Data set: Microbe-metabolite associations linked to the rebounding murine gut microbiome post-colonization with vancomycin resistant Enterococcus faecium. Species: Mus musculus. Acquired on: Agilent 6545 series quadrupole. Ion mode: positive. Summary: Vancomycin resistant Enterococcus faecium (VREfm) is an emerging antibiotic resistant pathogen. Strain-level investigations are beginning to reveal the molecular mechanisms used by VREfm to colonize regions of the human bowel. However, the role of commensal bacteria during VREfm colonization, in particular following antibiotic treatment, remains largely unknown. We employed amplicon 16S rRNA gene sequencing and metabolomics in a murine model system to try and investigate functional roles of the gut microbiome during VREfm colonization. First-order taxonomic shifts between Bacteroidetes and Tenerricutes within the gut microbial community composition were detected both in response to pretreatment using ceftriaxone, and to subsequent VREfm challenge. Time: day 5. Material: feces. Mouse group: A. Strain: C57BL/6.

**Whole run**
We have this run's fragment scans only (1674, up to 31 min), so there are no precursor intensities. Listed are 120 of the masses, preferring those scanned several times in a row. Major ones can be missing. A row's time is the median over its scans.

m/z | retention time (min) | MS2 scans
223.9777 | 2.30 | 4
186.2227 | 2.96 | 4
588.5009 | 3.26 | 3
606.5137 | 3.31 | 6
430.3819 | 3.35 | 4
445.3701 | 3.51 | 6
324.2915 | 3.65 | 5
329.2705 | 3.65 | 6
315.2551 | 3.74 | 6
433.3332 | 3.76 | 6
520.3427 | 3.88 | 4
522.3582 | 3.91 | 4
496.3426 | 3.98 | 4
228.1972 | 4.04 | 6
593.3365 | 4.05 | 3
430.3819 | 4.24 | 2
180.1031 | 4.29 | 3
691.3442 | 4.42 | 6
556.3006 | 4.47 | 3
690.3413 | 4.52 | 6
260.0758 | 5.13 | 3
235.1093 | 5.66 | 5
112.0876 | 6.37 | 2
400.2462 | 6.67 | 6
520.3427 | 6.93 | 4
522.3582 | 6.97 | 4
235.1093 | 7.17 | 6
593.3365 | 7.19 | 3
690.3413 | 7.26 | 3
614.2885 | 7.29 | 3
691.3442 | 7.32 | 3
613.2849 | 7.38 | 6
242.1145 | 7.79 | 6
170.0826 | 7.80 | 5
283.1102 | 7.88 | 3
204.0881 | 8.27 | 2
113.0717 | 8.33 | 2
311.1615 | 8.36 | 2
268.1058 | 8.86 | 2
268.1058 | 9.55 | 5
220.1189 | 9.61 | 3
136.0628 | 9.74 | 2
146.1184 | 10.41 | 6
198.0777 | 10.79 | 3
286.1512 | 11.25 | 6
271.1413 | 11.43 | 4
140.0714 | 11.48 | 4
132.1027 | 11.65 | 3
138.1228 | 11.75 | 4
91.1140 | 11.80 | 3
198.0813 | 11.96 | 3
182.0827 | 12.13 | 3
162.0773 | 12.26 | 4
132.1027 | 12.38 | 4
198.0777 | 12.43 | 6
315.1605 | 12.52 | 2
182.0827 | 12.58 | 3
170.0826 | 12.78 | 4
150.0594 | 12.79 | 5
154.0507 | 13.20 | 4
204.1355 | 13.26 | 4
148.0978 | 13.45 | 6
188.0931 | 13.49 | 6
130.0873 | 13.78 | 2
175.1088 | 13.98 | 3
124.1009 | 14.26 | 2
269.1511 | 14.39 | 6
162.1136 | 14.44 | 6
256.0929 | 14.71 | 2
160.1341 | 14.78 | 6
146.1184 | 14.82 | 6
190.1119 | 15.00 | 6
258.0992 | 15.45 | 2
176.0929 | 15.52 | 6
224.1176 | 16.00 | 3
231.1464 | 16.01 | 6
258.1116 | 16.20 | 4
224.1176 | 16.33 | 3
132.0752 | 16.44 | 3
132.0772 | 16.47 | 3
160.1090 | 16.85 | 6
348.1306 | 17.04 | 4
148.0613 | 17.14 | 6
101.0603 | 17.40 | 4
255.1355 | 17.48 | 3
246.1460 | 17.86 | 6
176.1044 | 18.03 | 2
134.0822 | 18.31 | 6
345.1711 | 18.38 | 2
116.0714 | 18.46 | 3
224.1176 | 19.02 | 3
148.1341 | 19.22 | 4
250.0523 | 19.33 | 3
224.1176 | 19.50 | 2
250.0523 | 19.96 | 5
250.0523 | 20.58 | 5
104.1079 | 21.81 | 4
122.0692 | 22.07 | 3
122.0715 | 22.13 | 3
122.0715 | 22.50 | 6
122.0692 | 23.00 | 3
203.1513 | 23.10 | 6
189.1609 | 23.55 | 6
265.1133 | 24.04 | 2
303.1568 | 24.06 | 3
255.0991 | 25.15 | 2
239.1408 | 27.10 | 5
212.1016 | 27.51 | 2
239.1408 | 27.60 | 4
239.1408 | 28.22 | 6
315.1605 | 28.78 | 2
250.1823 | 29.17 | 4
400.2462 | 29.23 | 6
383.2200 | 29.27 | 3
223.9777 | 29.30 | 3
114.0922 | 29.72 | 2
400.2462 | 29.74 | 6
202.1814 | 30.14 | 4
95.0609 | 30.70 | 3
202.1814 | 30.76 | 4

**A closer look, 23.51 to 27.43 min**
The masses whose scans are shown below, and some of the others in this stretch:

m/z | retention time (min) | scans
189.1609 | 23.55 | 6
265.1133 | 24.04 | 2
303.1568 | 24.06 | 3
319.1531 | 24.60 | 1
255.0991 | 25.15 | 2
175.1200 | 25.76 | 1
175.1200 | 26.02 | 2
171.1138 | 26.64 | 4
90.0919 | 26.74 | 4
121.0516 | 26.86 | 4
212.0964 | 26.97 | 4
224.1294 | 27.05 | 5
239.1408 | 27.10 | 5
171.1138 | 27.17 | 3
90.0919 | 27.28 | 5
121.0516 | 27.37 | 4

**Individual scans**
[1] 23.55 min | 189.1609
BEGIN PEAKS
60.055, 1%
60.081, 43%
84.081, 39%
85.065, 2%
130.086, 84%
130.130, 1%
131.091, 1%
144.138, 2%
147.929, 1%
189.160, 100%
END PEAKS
Fragment formulas: 130.086 C6H12NO2+, 84.081 C5H10N+, 60.081 C3H10N+. Ion formula C9H21N2O2+; adduct and structure open. Likely class: Carboxylic acids and derivatives.

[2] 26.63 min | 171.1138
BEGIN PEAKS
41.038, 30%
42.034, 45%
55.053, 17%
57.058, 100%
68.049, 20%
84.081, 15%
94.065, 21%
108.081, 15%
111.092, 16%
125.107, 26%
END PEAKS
Peaks explained: 42.034 C2H4N+, 41.038 C3H5+. Likely formula C8H14N2O2 ([M+H]+, ion C8H15N2O2+).

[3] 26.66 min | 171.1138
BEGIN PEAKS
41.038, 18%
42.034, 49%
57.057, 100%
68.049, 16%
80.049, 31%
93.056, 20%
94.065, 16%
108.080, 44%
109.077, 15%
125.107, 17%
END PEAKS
Assigned ions: 125.107 C7H13N2+, 108.080 C7H10N+, 94.065 C6H8N+, 80.049 C5H6N+, 42.034 C2H4N+, 41.038 C3H5+. Likely formula C8H14N2O2 ([M+H]+, ion C8H15N2O2+).

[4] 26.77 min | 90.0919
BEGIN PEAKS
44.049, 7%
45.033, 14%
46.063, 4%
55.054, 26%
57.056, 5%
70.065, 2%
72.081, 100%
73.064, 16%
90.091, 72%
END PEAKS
Likely formula C4H11NO ([M+H]+, ion C4H12NO+).
Ranked candidates for C4H11NO [M+H]+:
  Dimethylethanolamine, CN(C)CCO 0.40
  4-Amino-1-butanol, NCCCCO 0.09
  3-aminobutan-2-ol, CC(N)C(C)O 0.04
  none of these 0.47

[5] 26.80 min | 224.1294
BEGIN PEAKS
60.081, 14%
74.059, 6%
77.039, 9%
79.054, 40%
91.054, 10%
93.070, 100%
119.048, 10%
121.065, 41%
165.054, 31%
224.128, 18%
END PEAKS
Ion formula C12H18NO3+; adduct and structure open.
Ranked candidates for C12H18NO3 [M]+:
  tyrosine betaine, C[N+](C)(C)C(Cc1ccc(O)cc1)C(=O)O 0.10
  C[N+](C)(C)CC(OC(=O)O)c1ccccc1 (in silico) 0.05
  none of these 0.85

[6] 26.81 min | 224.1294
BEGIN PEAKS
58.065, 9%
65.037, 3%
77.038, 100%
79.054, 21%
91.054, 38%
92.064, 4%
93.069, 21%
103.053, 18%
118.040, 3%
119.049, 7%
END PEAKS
Peaks explained: 91.054 C7H7+, 77.038 C6H5+. Ion formula C12H18NO3+; adduct and structure open.

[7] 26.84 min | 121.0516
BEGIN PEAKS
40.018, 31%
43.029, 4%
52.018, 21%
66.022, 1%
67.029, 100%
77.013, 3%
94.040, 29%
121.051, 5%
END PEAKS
Peaks explained: 94.040 C4H4N3+, 67.029 C3H3N2+, 52.018 C3H2N+, 40.018 C2H2N+. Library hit: Purine; C5H4N4; [M+H]+; c1ncc2nc[nH]c2n1.

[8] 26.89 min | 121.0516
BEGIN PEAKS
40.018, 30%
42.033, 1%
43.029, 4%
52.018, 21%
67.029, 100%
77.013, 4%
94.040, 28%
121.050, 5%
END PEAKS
Level 2: Purine | C5H4N4 | [M+H]+ | c1ncc2nc[nH]c2n1. Class: Organoheterocyclic compounds / Imidazopyrimidines.

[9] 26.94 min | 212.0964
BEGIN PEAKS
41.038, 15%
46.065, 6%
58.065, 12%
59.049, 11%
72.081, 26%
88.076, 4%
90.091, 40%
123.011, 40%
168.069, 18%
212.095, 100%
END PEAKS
Peaks explained: 168.069 C5H14NO3S+, 123.011 C3H7O3S+, 90.091 C4H12NO+, 72.081 C4H10N+, 58.065 C3H8N+, 41.038 C3H5+. Ion formula C7H18NO4S+; adduct and structure open. Likely class: Organic sulfonic acids and derivatives.

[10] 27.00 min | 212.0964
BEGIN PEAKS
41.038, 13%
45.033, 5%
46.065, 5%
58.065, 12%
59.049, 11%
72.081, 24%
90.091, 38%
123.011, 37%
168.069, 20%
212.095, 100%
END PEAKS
Ion formula C7H18NO4S+; adduct and structure open. Likely class: Organic sulfonic acids and derivatives.

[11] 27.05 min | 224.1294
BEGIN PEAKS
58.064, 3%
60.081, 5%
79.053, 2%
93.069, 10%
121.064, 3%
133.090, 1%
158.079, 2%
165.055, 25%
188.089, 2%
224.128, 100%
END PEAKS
Peaks explained: 165.055 C9H9O3+, 121.064 C8H9O+, 93.069 C7H9+, 79.053 C6H7+, 60.081 C3H10N+, 58.064 C3H8N+. Ion formula C12H18NO3+; adduct and structure open.

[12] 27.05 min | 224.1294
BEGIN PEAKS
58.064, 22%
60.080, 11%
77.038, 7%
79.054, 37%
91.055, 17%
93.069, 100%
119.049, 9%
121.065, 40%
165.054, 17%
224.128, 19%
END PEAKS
Fragments: 121.065 C8H9O+, 93.069 C7H9+. Ion formula C12H18NO3+; adduct and structure open.
Ranked candidates for C12H18NO3 [M]+:
  tyrosine betaine, C[N+](C)(C)C(Cc1ccc(O)cc1)C(=O)O 0.10
  C[N+](C)(C)CC(OC(=O)O)c1ccccc1 (in silico) 0.05
  none of these 0.85

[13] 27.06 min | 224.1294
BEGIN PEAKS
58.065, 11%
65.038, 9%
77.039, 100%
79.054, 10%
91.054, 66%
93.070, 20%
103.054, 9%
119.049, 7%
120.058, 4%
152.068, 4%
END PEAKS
Ion formula C12H18NO3+; adduct and structure open.

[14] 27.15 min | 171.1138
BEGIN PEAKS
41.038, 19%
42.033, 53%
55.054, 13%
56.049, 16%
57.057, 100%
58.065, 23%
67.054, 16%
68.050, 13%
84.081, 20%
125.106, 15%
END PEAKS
Assigned product ions: 84.081 C5H10N+, 67.054 C5H7+, 58.065 C3H8N+, 56.049 C3H6N+, 42.033 C2H4N+, 41.038 C3H5+. Ion formula C8H15N2O2+; adduct and structure open.

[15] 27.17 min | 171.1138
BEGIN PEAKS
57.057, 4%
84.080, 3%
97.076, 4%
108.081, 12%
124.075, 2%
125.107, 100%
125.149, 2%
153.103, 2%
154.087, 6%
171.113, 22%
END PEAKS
Likely formula C8H14N2O2 ([M+H]+, ion C8H15N2O2+). Likely class: Carboxylic acids and derivatives.

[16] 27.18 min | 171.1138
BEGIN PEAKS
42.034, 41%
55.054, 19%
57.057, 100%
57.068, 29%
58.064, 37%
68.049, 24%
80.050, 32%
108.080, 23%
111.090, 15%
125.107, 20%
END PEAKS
Likely formula C8H14N2O2 ([M+H]+, ion C8H15N2O2+).

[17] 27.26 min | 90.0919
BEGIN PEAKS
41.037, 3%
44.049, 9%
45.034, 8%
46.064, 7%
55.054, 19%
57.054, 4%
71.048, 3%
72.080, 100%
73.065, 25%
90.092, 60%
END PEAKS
Fragments: 73.065 C4H9O+, 72.080 C4H10N+. Likely formula C4H11NO ([M+H]+, ion C4H12NO+). Likely class: Organonitrogen compounds.
Ranked candidates for C4H11NO [M+H]+:
  Dimethylethanolamine, CN(C)CCO 0.40
  4-Amino-1-butanol, NCCCCO 0.09
  3-aminobutan-2-ol, CC(N)C(C)O 0.04
  none of these 0.47

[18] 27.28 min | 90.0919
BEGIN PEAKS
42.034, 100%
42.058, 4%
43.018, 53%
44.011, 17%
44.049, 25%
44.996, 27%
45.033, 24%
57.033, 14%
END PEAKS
Likely formula C4H11NO ([M+H]+, ion C4H12NO+).
Ranked candidates for C4H11NO [M+H]+:
  Dimethylethanolamine, CN(C)CCO 0.11
  none of these 0.89

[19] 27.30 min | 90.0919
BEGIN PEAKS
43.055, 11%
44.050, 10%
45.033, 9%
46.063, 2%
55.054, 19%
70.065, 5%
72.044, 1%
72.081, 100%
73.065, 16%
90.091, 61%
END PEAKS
Fragment formulas: 73.065 C4H9O+, 72.081 C4H10N+, 55.054 C4H7+, 45.033 C2H5O+, 44.050 C2H6N+, 43.055 C3H7+. Likely formula C4H11NO ([M+H]+, ion C4H12NO+). Likely class: Organonitrogen compounds.
Ranked candidates for C4H11NO [M+H]+:
  Dimethylethanolamine, CN(C)CCO 0.40
  4-Amino-1-butanol, NCCCCO 0.09
  3-aminobutan-2-ol, CC(N)C(C)O 0.04
  none of these 0.47

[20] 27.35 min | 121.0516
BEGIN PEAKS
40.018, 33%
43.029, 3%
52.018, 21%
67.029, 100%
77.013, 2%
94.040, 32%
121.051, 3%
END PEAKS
Putatively Purine (C5H4N4, [M+H]+): c1ncc2nc[nH]c2n1 Regioisomers cannot be ruled out by MS2.

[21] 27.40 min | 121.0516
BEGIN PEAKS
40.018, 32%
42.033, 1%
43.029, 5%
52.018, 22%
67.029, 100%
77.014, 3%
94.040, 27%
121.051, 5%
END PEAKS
Losses: CHN (hydrogen cyanide) to 94.040. [M+H]+ of Purine (C5H4N4); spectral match. c1ncc2nc[nH]c2n1. Belongs to Imidazopyrimidines.

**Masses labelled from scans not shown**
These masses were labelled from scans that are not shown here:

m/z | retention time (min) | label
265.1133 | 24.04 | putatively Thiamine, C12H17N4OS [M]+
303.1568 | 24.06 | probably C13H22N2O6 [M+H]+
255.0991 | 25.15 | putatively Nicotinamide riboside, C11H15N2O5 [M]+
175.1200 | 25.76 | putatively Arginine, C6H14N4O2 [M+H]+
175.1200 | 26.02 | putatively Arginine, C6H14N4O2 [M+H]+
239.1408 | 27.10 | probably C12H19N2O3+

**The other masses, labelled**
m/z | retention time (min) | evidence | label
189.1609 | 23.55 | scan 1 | C9H21N2O2+
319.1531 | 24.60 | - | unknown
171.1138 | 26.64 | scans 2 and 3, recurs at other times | probably C8H14N2O2 [M+H]+ (perhaps background, or a peak's tail)
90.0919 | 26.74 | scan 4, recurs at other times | probably C4H11NO [M+H]+ (perhaps background, or a peak's tail)
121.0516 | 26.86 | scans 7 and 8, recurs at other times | putatively Purine, C5H4N4 [M+H]+ (perhaps background, or a peak's tail)
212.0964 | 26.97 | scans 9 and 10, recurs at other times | C7H18NO4S+ (perhaps background, or a peak's tail)
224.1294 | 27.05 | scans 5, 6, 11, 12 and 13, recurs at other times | C12H18NO3+ (perhaps background, or a peak's tail)
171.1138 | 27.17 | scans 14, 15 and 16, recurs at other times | probably C8H14N2O2 [M+H]+ (perhaps background, or a peak's tail)
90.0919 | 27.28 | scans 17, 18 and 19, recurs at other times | probably C4H11NO [M+H]+ (perhaps background, or a peak's tail)
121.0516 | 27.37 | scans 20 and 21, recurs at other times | putatively Purine, C5H4N4 [M+H]+ (perhaps background, or a peak's tail)